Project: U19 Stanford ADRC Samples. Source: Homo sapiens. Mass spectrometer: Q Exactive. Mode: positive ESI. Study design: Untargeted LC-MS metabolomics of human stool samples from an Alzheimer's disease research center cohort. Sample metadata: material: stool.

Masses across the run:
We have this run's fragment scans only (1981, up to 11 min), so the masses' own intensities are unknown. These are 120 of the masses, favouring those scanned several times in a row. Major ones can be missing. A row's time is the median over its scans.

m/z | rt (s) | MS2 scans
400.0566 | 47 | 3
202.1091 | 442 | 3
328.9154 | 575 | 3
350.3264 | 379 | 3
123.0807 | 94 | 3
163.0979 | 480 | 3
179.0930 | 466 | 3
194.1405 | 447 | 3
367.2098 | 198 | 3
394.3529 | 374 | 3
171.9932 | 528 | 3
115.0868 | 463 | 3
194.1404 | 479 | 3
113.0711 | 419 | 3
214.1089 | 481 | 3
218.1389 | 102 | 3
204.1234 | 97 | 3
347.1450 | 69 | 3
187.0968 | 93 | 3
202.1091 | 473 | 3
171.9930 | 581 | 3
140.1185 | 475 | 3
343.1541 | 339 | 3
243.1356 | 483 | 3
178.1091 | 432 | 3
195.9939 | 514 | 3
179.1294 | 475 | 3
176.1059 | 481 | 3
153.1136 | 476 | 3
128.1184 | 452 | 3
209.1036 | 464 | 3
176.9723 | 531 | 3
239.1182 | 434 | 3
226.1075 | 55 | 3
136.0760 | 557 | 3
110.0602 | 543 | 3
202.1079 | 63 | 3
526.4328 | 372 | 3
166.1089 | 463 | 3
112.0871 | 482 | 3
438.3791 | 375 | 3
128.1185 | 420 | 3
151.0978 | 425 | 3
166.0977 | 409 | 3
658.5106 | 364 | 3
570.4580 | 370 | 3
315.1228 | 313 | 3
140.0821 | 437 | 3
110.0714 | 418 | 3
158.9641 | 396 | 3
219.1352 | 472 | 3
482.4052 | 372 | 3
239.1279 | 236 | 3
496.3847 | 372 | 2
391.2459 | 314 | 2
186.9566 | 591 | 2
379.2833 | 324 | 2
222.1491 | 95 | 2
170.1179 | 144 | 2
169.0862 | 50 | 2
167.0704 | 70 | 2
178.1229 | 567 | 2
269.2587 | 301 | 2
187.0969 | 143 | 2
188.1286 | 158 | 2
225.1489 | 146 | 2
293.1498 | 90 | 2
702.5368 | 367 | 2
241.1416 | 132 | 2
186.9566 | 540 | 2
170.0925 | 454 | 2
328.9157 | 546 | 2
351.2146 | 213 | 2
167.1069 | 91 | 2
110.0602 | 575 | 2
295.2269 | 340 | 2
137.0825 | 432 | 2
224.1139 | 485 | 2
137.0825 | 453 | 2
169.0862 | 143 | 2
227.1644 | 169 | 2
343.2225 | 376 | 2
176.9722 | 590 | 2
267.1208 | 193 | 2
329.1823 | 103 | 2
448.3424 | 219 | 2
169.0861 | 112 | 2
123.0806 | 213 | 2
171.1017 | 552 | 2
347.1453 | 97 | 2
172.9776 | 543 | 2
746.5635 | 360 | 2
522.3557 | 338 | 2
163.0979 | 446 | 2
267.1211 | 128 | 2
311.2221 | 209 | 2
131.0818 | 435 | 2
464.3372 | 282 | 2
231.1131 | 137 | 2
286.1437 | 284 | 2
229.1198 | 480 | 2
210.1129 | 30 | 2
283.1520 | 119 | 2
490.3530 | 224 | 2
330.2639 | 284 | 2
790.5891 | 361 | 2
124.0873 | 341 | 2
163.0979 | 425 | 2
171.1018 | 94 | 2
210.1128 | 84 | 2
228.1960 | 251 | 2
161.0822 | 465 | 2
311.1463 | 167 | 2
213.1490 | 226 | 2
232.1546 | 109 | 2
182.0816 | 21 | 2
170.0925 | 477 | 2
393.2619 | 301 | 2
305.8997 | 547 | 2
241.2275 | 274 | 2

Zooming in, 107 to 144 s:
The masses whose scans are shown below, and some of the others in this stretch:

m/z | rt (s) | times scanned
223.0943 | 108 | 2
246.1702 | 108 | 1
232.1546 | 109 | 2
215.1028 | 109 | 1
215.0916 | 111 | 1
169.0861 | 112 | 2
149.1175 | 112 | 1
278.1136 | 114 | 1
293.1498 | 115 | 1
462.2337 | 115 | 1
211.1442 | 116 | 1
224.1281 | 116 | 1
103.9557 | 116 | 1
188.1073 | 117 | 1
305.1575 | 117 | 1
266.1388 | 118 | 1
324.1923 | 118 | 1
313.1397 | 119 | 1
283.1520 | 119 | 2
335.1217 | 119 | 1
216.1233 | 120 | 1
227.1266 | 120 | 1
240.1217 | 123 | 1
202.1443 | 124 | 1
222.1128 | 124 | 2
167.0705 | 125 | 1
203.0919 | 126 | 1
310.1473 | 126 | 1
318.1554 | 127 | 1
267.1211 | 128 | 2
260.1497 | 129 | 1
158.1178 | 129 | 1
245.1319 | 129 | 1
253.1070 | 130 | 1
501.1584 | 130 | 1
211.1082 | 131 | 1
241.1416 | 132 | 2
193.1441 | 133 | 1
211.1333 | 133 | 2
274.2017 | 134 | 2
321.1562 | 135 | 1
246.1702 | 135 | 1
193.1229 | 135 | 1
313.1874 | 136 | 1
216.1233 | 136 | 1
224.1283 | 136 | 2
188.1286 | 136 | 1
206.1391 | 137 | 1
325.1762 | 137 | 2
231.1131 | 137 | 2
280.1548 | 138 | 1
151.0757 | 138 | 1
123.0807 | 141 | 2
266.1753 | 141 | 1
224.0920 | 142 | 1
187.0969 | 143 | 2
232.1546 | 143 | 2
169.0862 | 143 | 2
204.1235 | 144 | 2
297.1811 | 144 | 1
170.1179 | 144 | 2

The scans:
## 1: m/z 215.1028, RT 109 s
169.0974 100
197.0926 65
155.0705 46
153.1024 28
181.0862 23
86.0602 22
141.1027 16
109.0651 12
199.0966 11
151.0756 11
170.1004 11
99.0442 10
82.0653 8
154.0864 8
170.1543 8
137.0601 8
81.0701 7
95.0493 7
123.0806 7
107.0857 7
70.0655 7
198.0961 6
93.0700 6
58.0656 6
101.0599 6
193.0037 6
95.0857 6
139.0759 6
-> C9H15N2O4+; most likely C9H14N2O4 as [M+H]+. No structure assigned.
Peak formulas, by exact mass: m/z 58.0656 C3H8N+; m/z 70.0655 C4H8N+; m/z 81.0701 C6H9+; m/z 82.0653 C5H8N+; m/z 86.0602 C4H8NO+; m/z 93.0700 C7H9+; m/z 95.0493 C6H7O+; m/z 95.0857 C7H11+; m/z 99.0442 C5H7O2+; m/z 101.0599 C5H9O2+; m/z 107.0857 C8H11+; m/z 109.0651 C7H9O+; m/z 123.0806 C8H11O+ loss of CH4N2O3; m/z 137.0601 C8H9O2+ loss of CH6N2O2; m/z 139.0759 C8H11O2+ loss of CH4N2O2; m/z 141.1027 C7H13N2O+ loss of C2H2O3; m/z 153.1024 C8H13N2O+ loss of CH2O3; m/z 154.0864 C8H12NO2+ loss of CH3NO2; m/z 155.0705 C8H11O3+ loss of CH4N2O; m/z 169.0974 C8H13N2O2+ loss of CH2O2; m/z 197.0926 C9H13N2O3+ loss of H2O

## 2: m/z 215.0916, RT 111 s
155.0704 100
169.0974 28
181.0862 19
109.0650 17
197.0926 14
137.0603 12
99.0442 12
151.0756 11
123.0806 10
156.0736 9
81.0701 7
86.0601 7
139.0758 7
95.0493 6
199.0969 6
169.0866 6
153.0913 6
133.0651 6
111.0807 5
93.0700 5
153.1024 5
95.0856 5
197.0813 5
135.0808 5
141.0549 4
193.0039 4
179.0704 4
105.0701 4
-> C10H15O5+; most likely C10H14O5 as [M+H]+. No structure assigned.
Peak formulas, by exact mass: m/z 81.0701 C6H9+; m/z 93.0700 C7H9+; m/z 95.0493 C6H7O+; m/z 95.0856 C7H11+; m/z 99.0442 C5H7O2+; m/z 105.0701 C8H9+; m/z 109.0650 C7H9O+; m/z 111.0807 C7H11O+; m/z 123.0806 C8H11O+ loss of C2H4O4; m/z 133.0651 C9H9O+; m/z 135.0808 C9H11O+ loss of CH4O4; m/z 137.0603 C8H9O2+ loss of C2H6O3; m/z 139.0758 C8H11O2+ loss of C2H4O3; m/z 141.0549 C7H9O3+ loss of C3H6O2; m/z 151.0756 C9H11O2+ loss of CH2O2 + H2O; m/z 153.0913 C9H13O2+ loss of CH2O3; m/z 155.0704 C8H11O3+ loss of C2H4O2; m/z 169.0866 C9H13O3+ loss of CH2O2; m/z 179.0704 C10H11O3+ loss of 2 H2O; m/z 197.0813 C10H13O4+ loss of H2O

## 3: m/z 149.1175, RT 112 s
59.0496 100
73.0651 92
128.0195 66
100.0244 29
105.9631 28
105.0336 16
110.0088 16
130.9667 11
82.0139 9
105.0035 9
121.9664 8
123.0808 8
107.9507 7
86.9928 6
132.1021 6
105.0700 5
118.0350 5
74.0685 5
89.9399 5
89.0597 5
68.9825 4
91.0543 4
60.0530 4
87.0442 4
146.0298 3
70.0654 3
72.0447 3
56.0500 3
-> C7H17O3+; most likely C7H16O3 as [M+H]+. No structure assigned. Class: Organooxygen compounds.
Peak formulas, by exact mass: m/z 59.0496 C3H7O+ loss of C4H10O2; m/z 73.0651 C4H9O+ loss of C3H8O2; m/z 89.0597 C4H9O2+ loss of C3H8O

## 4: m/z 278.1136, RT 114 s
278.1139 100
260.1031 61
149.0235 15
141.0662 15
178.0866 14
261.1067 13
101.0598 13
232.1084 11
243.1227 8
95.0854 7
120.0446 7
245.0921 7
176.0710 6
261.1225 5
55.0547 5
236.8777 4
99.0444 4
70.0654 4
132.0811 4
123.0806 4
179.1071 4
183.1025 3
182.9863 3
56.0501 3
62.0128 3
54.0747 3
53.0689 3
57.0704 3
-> Composition C13H16N3O4+; not identified further.
Peak formulas, by exact mass: m/z 55.0547 C4H7+; m/z 56.0501 C3H6N+; m/z 57.0704 C4H9+; m/z 70.0654 C4H8N+; m/z 95.0854 C7H11+; m/z 99.0444 C5H7O2+; m/z 101.0598 C5H9O2+; m/z 120.0446 C7H6NO+; m/z 123.0806 C8H11O+; m/z 132.0811 C9H10N+; m/z 141.0662 C6H9N2O2+; m/z 149.0235 C8H5O3+; m/z 176.0710 C10H10NO2+; m/z 178.0866 C10H12NO2+; m/z 179.1071 C11H15O2+ loss of C2HN3O2; m/z 183.1025 C10H15O3+ loss of C3HN3O; m/z 232.1084 C12H14N3O2+ loss of CH2O2; m/z 260.1031 C13H14N3O3+ loss of H2O; m/z 278.1139 precursor

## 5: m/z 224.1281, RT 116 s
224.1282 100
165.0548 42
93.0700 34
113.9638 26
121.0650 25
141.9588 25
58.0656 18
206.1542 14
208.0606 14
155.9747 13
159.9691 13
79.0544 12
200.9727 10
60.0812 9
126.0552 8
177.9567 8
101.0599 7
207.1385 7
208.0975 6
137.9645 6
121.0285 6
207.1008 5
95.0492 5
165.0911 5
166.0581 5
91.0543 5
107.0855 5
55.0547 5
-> Composition C12H18NO3+; not identified further.
Peak formulas, by exact mass: m/z 55.0547 C4H7+; m/z 58.0656 C3H8N+; m/z 60.0812 C3H10N+; m/z 79.0544 C6H7+; m/z 91.0543 C7H7+; m/z 93.0700 C7H9+; m/z 95.0492 C6H7O+; m/z 101.0599 C5H9O2+; m/z 107.0855 C8H11+; m/z 121.0285 C7H5O2+; m/z 121.0650 C8H9O+; m/z 126.0552 C6H8NO2+ loss of C6H10O; m/z 165.0548 C9H9O3+ loss of C3H9N; m/z 165.0911 C10H13O2+ loss of C2H5NO; m/z 208.0975 C11H14NO3+ loss of CH4; m/z 224.1282 precursor

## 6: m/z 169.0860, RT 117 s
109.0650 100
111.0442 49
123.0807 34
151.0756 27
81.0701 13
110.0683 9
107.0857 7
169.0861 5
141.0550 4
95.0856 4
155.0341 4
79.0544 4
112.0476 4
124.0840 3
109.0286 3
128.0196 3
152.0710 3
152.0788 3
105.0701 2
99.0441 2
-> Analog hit: 4-hydroxy-3-methylbenzoic acid | Cc1cc(C(=O)O)ccc1O | [M+H]+ | delta +16.0313 | +CH4. Formula C9H12O3, [M+H]+. The formula is firmer than the structure.
Peak formulas, by exact mass: m/z 79.0544 C6H7+ loss of C3H6O3; m/z 81.0701 C6H9+ loss of C3H4O3; m/z 95.0856 C7H11+ loss of C2H2O3; m/z 107.0857 C8H11+ loss of CH2O3; m/z 109.0650 C7H9O+ loss of C2H4O2; m/z 111.0442 C6H7O2+ loss of C3H6O; m/z 123.0807 C8H11O+ loss of CH2O2; m/z 151.0756 C9H11O2+ loss of H2O; m/z 169.0861 precursor

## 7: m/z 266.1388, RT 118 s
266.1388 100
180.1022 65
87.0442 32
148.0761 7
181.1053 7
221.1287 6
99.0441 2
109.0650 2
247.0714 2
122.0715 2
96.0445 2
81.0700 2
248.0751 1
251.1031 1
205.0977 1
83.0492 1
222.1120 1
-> Composition C14H20NO4+; not identified further.
Peak formulas, by exact mass: m/z 87.0442 C4H7O2+; m/z 148.0761 C9H10NO+; m/z 180.1022 C10H14NO2+ loss of C4H6O2; m/z 266.1388 precursor

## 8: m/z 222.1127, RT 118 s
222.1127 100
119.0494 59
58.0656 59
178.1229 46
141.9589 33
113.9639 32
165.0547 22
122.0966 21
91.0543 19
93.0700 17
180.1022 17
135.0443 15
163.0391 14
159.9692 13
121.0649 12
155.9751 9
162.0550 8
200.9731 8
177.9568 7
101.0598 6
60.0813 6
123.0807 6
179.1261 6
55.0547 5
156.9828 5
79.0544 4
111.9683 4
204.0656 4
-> Composition C12H16NO3+; not identified further.
Peak formulas, by exact mass: m/z 55.0547 C4H7+; m/z 58.0656 C3H8N+; m/z 60.0813 C3H10N+; m/z 79.0544 C6H7+; m/z 91.0543 C7H7+; m/z 93.0700 C7H9+; m/z 101.0598 C5H9O2+; m/z 119.0494 C8H7O+; m/z 121.0649 C8H9O+; m/z 122.0966 C8H12N+; m/z 123.0807 C8H11O+ loss of C4H5NO2; m/z 135.0443 C8H7O2+ loss of C4H9NO; m/z 162.0550 C9H8NO2+ loss of C3H8O; m/z 163.0391 C9H7O3+ loss of C3H9N; m/z 165.0547 C9H9O3+ loss of C3H7N; m/z 178.1229 C11H16NO+ loss of CO2; m/z 180.1022 C10H14NO2+ loss of C2H2O; m/z 222.1127 precursor

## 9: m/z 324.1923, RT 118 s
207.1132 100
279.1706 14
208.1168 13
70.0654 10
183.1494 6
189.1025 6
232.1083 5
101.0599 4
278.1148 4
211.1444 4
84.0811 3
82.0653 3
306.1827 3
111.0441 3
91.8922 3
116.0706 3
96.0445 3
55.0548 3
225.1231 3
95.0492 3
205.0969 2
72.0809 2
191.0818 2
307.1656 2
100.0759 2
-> Tentative composition C16H26N3O4+.
Peak formulas, by exact mass: m/z 70.0654 C4H8N+; m/z 101.0599 C5H9O2+; m/z 183.1494 C10H19N2O+; m/z 189.1025 C11H13N2O+; m/z 207.1132 C11H15N2O2+; m/z 279.1706 C15H23N2O3+ loss of CH3NO

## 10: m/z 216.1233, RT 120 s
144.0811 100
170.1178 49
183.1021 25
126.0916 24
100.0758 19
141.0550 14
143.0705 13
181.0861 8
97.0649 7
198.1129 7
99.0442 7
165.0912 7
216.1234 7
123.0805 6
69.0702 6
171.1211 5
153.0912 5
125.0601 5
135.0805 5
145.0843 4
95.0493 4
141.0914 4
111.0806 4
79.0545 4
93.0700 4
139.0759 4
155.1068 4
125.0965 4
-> Composition C10H18NO4+; not identified further.
Peak formulas, by exact mass: m/z 69.0702 C5H9+; m/z 95.0493 C6H7O+; m/z 97.0649 C6H9O+; m/z 99.0442 C5H7O2+; m/z 100.0758 C5H10NO+; m/z 111.0806 C7H11O+; m/z 123.0805 C8H11O+ loss of C2H7NO3; m/z 125.0601 C7H9O2+ loss of C3H9NO2; m/z 126.0916 C7H12NO+ loss of C3H6O3; m/z 135.0805 C9H11O+; m/z 141.0550 C7H9O3+ loss of C3H9NO; m/z 141.0914 C8H13O2+ loss of C2H5NO2; m/z 143.0705 C7H11O3+ loss of C3H7NO; m/z 144.0811 C10H10N+; m/z 153.0912 C9H13O2+ loss of CH5NO2; m/z 170.1178 C9H16NO2+ loss of CH2O2; m/z 181.0861 C10H13O3+ loss of H2O + NH3; m/z 198.1129 C10H16NO3+ loss of H2O; m/z 216.1234 precursor

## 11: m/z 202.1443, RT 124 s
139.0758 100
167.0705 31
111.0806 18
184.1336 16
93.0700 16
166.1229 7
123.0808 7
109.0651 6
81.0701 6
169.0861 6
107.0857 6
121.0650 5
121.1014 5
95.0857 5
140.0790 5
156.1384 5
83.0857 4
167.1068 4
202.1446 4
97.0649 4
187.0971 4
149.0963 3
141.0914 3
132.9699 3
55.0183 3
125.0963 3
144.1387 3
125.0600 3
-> C10H20NO3+; most likely C10H16O3 as [M+NH4]+. No structure assigned.
Peak formulas, by exact mass: m/z 81.0701 C6H9+; m/z 83.0857 C6H11+; m/z 93.0700 C7H9+; m/z 95.0857 C7H11+; m/z 107.0857 C8H11+; m/z 109.0651 C7H9O+; m/z 111.0806 C7H11O+ loss of C3H9NO2; m/z 121.0650 C8H9O+; m/z 121.1014 C9H13+; m/z 123.0808 C8H11O+; m/z 139.0758 C8H11O2+; m/z 156.1384 C9H18NO+ loss of CH2O2; m/z 166.1229 C10H16NO+ loss of 2 H2O; m/z 167.1068 C10H15O2+ loss of H2O + NH3; m/z 184.1336 C10H18NO2+ loss of H2O; m/z 202.1446 precursor

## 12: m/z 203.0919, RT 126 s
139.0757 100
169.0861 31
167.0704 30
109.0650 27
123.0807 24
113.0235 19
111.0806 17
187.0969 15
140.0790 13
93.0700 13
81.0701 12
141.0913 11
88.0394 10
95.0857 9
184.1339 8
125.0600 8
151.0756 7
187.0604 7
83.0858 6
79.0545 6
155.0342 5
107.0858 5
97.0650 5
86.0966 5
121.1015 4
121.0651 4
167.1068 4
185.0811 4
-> Tentative composition C9H15O5+.
Peak formulas, by exact mass: m/z 79.0545 C6H7+; m/z 81.0701 C6H9+; m/z 83.0858 C6H11+; m/z 93.0700 C7H9+; m/z 95.0857 C7H11+; m/z 97.0650 C6H9O+; m/z 107.0858 C8H11+ loss of CH4O5; m/z 109.0650 C7H9O+ loss of C2H6O4; m/z 111.0806 C7H11O+ loss of C2H4O4; m/z 113.0235 C5H5O3+ loss of C4H10O2; m/z 121.0651 C8H9O+; m/z 123.0807 C8H11O+ loss of CH4O4; m/z 125.0600 C7H9O2+ loss of C2H6O3; m/z 139.0757 C8H11O2+ loss of CH2O2 + H2O; m/z 141.0913 C8H13O2+ loss of CH2O3; m/z 155.0342 C7H7O4+; m/z 167.0704 C9H11O3+ loss of 2 H2O; m/z 187.0604 C8H11O5+ loss of CH4

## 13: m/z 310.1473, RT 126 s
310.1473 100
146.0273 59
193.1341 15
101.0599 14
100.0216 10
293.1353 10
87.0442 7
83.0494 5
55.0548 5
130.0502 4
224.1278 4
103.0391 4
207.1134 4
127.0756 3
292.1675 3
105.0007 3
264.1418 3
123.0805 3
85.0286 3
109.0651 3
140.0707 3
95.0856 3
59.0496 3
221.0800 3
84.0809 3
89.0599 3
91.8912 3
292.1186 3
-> Tentative composition C16H24NO3S+.
Peak formulas, by exact mass: m/z 55.0548 C4H7+; m/z 59.0496 C3H7O+; m/z 83.0494 C5H7O+; m/z 84.0809 C5H10N+; m/z 85.0286 C4H5O2+; m/z 87.0442 C4H7O2+; m/z 95.0856 C7H11+; m/z 100.0216 C4H6NS+; m/z 101.0599 C5H9O2+; m/z 103.0391 C4H7O3+; m/z 105.0007 C3H5O2S+; m/z 109.0651 C7H9O+; m/z 123.0805 C8H11O+; m/z 127.0756 C7H11O2+; m/z 130.0502 C5H8NO3+; m/z 140.0707 C7H10NO2+; m/z 146.0273 C5H8NO2S+; m/z 224.1278 C12H18NO3+ loss of C4H6S; m/z 264.1418 C15H22NOS+ loss of CH2O2; m/z 310.1473 precursor

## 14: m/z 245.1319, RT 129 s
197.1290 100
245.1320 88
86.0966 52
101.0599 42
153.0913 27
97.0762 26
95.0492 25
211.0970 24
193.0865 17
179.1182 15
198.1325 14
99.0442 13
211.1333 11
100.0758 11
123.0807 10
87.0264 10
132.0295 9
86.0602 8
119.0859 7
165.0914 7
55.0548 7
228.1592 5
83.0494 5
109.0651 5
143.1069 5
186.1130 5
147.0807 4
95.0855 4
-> Tentative composition C11H21N2O2S+.
Peak formulas, by exact mass: m/z 55.0548 C4H7+; m/z 83.0494 C5H7O+; m/z 86.0602 C4H8NO+; m/z 86.0966 C5H12N+; m/z 87.0264 C4H7S+; m/z 95.0492 C6H7O+; m/z 95.0855 C7H11+; m/z 97.0762 C5H9N2+; m/z 99.0442 C5H7O2+; m/z 100.0758 C5H10NO+; m/z 101.0599 C5H9O2+; m/z 109.0651 C7H9O+; m/z 119.0859 C9H11+; m/z 123.0807 C8H11O+; m/z 143.1069 C8H15O2+; m/z 147.0807 C10H11O+; m/z 153.0913 C9H13O2+ loss of C2H8N2S; m/z 165.0914 C10H13O2+; m/z 179.1182 C10H15N2O+; m/z 197.1290 C10H17N2O2+ loss of CH4S; m/z 245.1320 precursor

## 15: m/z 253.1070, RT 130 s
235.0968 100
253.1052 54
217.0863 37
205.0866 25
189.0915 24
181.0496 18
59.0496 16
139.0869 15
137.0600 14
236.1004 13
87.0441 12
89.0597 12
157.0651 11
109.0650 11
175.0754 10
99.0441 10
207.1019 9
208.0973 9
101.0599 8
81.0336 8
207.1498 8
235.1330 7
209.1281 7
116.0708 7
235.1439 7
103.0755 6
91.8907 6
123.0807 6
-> C13H17O5+; most likely C13H16O5 as [M+H]+. No structure assigned.
Peak formulas, by exact mass: m/z 59.0496 C3H7O+; m/z 81.0336 C5H5O+; m/z 87.0441 C4H7O2+; m/z 89.0597 C4H9O2+; m/z 99.0441 C5H7O2+; m/z 101.0599 C5H9O2+; m/z 103.0755 C5H11O2+; m/z 109.0650 C7H9O+; m/z 123.0807 C8H11O+; m/z 137.0600 C8H9O2+; m/z 157.0651 C11H9O+; m/z 175.0754 C11H11O2+ loss of C2H6O3; m/z 181.0496 C9H9O4+ loss of C4H8O; m/z 189.0915 C12H13O2+ loss of CH2O2 + H2O; m/z 205.0866 C12H13O3+ loss of CH4O2; m/z 207.1019 C12H15O3+ loss of CH2O2; m/z 217.0863 C13H13O3+ loss of 2 H2O; m/z 235.0968 C13H15O4+ loss of H2O; m/z 253.1052 precursor

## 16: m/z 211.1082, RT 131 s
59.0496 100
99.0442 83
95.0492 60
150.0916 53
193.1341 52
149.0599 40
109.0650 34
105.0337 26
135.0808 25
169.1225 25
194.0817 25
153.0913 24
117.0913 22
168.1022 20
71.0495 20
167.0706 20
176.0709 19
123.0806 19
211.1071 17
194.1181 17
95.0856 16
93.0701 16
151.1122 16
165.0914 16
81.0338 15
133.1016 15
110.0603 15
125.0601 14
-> C10H15N2O3+; most likely C10H14N2O3 as [M+H]+. No structure assigned. A better scan would help confirm this.
Peak formulas, by exact mass: m/z 59.0496 C3H7O+; m/z 71.0495 C4H7O+; m/z 81.0338 C5H5O+; m/z 93.0701 C7H9+; m/z 95.0492 C6H7O+; m/z 95.0856 C7H11+; m/z 99.0442 C5H7O2+; m/z 105.0337 C7H5O+; m/z 109.0650 C7H9O+; m/z 110.0603 C6H8NO+; m/z 117.0913 C6H13O2+ loss of C4H2N2O; m/z 123.0806 C8H11O+ loss of C2H4N2O2; m/z 125.0601 C7H9O2+ loss of C3H6N2O; m/z 135.0808 C9H11O+ loss of CH4N2O2; m/z 149.0599 C9H9O2+ loss of CH6N2O; m/z 150.0916 C9H12NO+ loss of CH3NO2; m/z 153.0913 C9H13O2+ loss of CH2N2O; m/z 167.0706 C9H11O3+ loss of CH4N2; m/z 168.1022 C9H14NO2+ loss of HNCO; m/z 176.0709 C10H10NO2+ loss of H2O + NH3; m/z 194.0817 C10H12NO3+ loss of NH3; m/z 211.1071 precursor

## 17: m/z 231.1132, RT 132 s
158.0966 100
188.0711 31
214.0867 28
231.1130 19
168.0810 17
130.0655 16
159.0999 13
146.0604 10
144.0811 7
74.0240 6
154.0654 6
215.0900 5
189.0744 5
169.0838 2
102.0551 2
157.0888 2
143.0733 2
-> Tetrahydroharman-3-carboxylic acid, C13H14N2O2, [M+H]+, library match (level 2). SMILES c12[nH]c3ccccc3c1CC(C(=O)O)NC2C.
Peak formulas, by exact mass: m/z 74.0240 C2H4NO2+; m/z 102.0551 C4H8NO2+; m/z 130.0655 C9H8N+ indolylmethyl (quinolinium); m/z 144.0811 C10H10N+ loss of C3H5NO2; m/z 146.0604 C9H8NO+ loss of C4H7NO; m/z 154.0654 C11H8N+ loss of C2H7NO2; m/z 158.0966 C11H12N+ loss of C2H3NO2; m/z 168.0810 C12H10N+ loss of CH5NO2; m/z 188.0711 C11H10NO2+ loss of C2H5N; m/z 214.0867 C13H12NO2+ loss of NH3; m/z 231.1130 precursor

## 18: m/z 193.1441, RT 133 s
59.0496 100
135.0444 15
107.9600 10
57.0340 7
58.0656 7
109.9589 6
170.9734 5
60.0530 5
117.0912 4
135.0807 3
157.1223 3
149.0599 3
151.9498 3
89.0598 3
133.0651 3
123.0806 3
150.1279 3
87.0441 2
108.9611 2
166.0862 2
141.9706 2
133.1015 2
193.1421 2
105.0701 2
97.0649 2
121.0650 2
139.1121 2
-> C9H21O4+; most likely C9H20O4 as [M+H]+. No structure assigned. Class: Organooxygen compounds.
Peak formulas, by exact mass: m/z 57.0340 C3H5O+; m/z 59.0496 C3H7O+; m/z 193.1421 precursor
Possible structures for C9H20O4 [M+H]+ (probability): 2-[2-(2-hydroxypropoxy)propoxy]propan-1-ol, CC(O)COC(C)COC(C)CO (0.34); 3-[3-(3-hydroxypropoxy)propoxy]propan-1-ol, OCCCOCCCOCCCO (0.28); 1-[2-(2-hydroxypropoxy)propoxy]propan-2-ol, CC(O)COCC(C)OCC(C)O (0.05); none of these (0.33)

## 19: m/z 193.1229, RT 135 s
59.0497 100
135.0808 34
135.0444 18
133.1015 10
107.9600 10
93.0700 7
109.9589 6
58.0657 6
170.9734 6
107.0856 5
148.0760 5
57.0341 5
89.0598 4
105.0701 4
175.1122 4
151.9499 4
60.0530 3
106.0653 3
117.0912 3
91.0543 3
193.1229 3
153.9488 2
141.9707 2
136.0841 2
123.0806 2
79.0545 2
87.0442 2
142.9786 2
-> Composition C12H17O2+; not identified further.
Peak formulas, by exact mass: m/z 57.0341 C3H5O+; m/z 59.0497 C3H7O+; m/z 93.0700 C7H9+; m/z 105.0701 C8H9+ loss of C4H8O2; m/z 107.0856 C8H11+ loss of C4H6O2; m/z 133.1015 C10H13+ loss of C2H4O2; m/z 135.0444 C8H7O2+ loss of C4H10; m/z 135.0808 C9H11O+ loss of C3H6O; m/z 175.1122 C12H15O+ loss of H2O; m/z 193.1229 precursor
Possible structures for C12H16O2 [M+H]+ (probability): 4-Methyl-2-(1-phenylethyl)-1,3-dioxolane, CC1COC(C(C)c2ccccc2)O1 (0.19); none of these (0.81)

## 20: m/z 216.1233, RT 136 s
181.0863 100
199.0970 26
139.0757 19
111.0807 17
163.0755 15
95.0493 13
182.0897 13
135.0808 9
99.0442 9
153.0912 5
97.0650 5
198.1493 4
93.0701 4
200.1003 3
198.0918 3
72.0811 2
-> C10H18NO4+; most likely C10H14O4 as [M+NH4]+. No structure assigned.
Peak formulas, by exact mass: m/z 95.0493 C6H7O+; m/z 97.0650 C6H9O+; m/z 99.0442 C5H7O2+; m/z 111.0807 C7H11O+; m/z 135.0808 C9H11O+; m/z 139.0757 C8H11O2+ loss of C2H7NO2; m/z 153.0912 C9H13O2+ loss of CH5NO2; m/z 163.0755 C10H11O2+ loss of 2 H2O + NH3; m/z 181.0863 C10H13O3+ loss of H2O + NH3; m/z 199.0970 C10H15O4+ loss of NH3
Possible structures for C10H14O4 [M+NH4]+ (probability): 1-(2-methyl-5-oxooxolan-2-yl)pentane-1,4-dione, CC(=O)CCC(=O)C1(C)CCC(=O)O1 (0.15); 5-methyl-5-[(5-oxooxolan-2-yl)methyl]oxolan-2-one, CC1(CC2CCC(=O)O2)CCC(=O)O1 (0.03); none of these (0.82)

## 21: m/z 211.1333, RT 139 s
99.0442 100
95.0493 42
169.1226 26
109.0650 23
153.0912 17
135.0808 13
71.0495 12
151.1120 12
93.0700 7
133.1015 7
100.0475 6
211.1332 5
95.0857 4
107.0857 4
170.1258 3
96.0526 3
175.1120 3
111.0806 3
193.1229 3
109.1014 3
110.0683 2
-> Composition C12H19O3+; not identified further.
Peak formulas, by exact mass: m/z 71.0495 C4H7O+; m/z 93.0700 C7H9+; m/z 95.0493 C6H7O+; m/z 99.0442 C5H7O2+; m/z 109.0650 C7H9O+; m/z 133.1015 C10H13+ loss of C2H6O3; m/z 135.0808 C9H11O+ loss of C3H8O2; m/z 151.1120 C10H15O+ loss of C2H4O2; m/z 153.0912 C9H13O2+ loss of C3H6O; m/z 169.1226 C10H17O2+ loss of C2H2O; m/z 211.1332 precursor

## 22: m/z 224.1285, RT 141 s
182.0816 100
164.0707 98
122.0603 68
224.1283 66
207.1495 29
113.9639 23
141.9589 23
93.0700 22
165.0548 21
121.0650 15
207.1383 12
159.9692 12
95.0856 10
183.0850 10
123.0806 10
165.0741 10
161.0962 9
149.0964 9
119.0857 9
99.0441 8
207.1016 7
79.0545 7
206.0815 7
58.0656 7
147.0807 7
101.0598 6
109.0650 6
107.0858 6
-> Composition C12H18NO3+; not identified further.
Peak formulas, by exact mass: m/z 58.0656 C3H8N+; m/z 79.0545 C6H7+; m/z 93.0700 C7H9+; m/z 95.0856 C7H11+; m/z 99.0441 C5H7O2+; m/z 101.0598 C5H9O2+; m/z 107.0858 C8H11+; m/z 109.0650 C7H9O+; m/z 119.0857 C9H11+; m/z 121.0650 C8H9O+; m/z 122.0603 C7H8NO+; m/z 123.0806 C8H11O+; m/z 147.0807 C10H11O+ loss of C2H7NO2; m/z 149.0964 C10H13O+ loss of C2H5NO2; m/z 161.0962 C11H13O+ loss of CH5NO2; m/z 164.0707 C9H10NO2+ loss of C3H8O; m/z 165.0548 C9H9O3+ loss of C3H9N; m/z 182.0816 C9H12NO3+ loss of C3H6; m/z 207.1016 C12H15O3+ loss of NH3; m/z 224.1283 precursor

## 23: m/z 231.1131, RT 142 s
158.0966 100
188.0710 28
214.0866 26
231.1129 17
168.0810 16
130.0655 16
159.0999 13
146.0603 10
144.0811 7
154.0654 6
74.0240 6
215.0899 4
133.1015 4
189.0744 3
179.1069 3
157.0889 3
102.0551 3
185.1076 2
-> C13H14N2O2, seen as [M+H]+. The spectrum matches Tetrahydroharman-3-carboxylic acid, CC1NC(C(=O)O)Cc2c1[nH]c1ccccc21 (MSI level 2). Class: Alkaloids and derivatives > Harmala alkaloids.
Peak formulas, by exact mass: m/z 74.0240 C2H4NO2+; m/z 102.0551 C4H8NO2+; m/z 130.0655 C9H8N+ indolylmethyl (quinolinium); m/z 144.0811 C10H10N+ loss of C3H5NO2; m/z 146.0603 C9H8NO+ loss of C4H7NO; m/z 154.0654 C11H8N+ loss of C2H7NO2; m/z 158.0966 C11H12N+ loss of C2H3NO2; m/z 168.0810 C12H10N+ loss of CH5NO2; m/z 185.1076 C12H13N2+ loss of CH2O2; m/z 188.0710 C11H10NO2+ loss of C2H5N; m/z 214.0866 C13H12NO2+ loss of NH3; m/z 231.1129 precursor

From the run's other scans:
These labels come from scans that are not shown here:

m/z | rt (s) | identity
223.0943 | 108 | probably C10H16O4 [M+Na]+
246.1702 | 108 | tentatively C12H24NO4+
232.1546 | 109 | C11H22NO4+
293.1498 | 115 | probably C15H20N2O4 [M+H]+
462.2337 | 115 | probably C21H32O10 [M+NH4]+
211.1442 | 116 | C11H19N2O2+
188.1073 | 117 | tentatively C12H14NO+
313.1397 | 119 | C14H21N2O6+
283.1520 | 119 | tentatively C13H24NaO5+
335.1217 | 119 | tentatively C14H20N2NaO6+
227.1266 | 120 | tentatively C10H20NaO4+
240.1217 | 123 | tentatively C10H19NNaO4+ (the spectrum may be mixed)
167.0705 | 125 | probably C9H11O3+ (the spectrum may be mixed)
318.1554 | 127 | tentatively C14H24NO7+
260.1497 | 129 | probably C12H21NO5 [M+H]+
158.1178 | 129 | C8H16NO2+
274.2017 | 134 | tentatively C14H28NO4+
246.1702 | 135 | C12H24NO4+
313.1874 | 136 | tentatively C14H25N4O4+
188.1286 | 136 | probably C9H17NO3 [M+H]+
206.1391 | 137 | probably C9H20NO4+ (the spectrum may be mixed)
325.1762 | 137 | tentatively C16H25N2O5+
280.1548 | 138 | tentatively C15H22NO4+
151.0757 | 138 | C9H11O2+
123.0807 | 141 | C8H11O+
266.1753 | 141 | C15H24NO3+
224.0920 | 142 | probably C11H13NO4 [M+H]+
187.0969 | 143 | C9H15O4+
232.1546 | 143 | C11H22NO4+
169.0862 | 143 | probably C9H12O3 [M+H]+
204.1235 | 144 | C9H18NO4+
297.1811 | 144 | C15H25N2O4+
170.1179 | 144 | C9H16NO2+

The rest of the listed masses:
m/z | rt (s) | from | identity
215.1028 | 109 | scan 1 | probably C9H14N2O4 [M+H]+
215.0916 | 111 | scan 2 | probably C10H14O5 [M+H]+
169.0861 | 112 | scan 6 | probably C9H12O3 [M+H]+
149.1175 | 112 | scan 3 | probably C7H16O3 [M+H]+
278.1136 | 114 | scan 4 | C13H16N3O4+
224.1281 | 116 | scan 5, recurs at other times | C12H18NO3+ (perhaps background, or a peak's tail)
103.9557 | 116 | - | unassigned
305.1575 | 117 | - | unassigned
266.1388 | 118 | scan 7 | C14H20NO4+
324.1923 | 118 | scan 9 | tentatively C16H26N3O4+
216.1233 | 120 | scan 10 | C10H18NO4+
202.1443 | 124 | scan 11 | probably C10H16O3 [M+NH4]+
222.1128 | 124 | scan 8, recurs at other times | C12H16NO3+ (perhaps background, or a peak's tail)
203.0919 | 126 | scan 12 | tentatively C9H15O5+
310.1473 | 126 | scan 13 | tentatively C16H24NO3S+
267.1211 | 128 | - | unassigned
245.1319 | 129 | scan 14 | tentatively C11H21N2O2S+
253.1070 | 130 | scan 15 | probably C13H16O5 [M+H]+
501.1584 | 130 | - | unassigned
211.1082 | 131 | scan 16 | probably C10H14N2O3 [M+H]+
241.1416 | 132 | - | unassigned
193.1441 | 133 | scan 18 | probably C9H20O4 [M+H]+
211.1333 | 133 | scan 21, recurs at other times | C12H19O3+ (perhaps background, or a peak's tail)
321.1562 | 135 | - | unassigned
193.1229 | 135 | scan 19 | C12H17O2+
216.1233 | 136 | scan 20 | probably C10H14O4 [M+NH4]+
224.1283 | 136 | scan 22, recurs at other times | C12H18NO3+ (perhaps background, or a peak's tail)
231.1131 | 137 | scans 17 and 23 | putatively Tetrahydroharman-3-carboxylic acid, C13H14N2O2 [M+H]+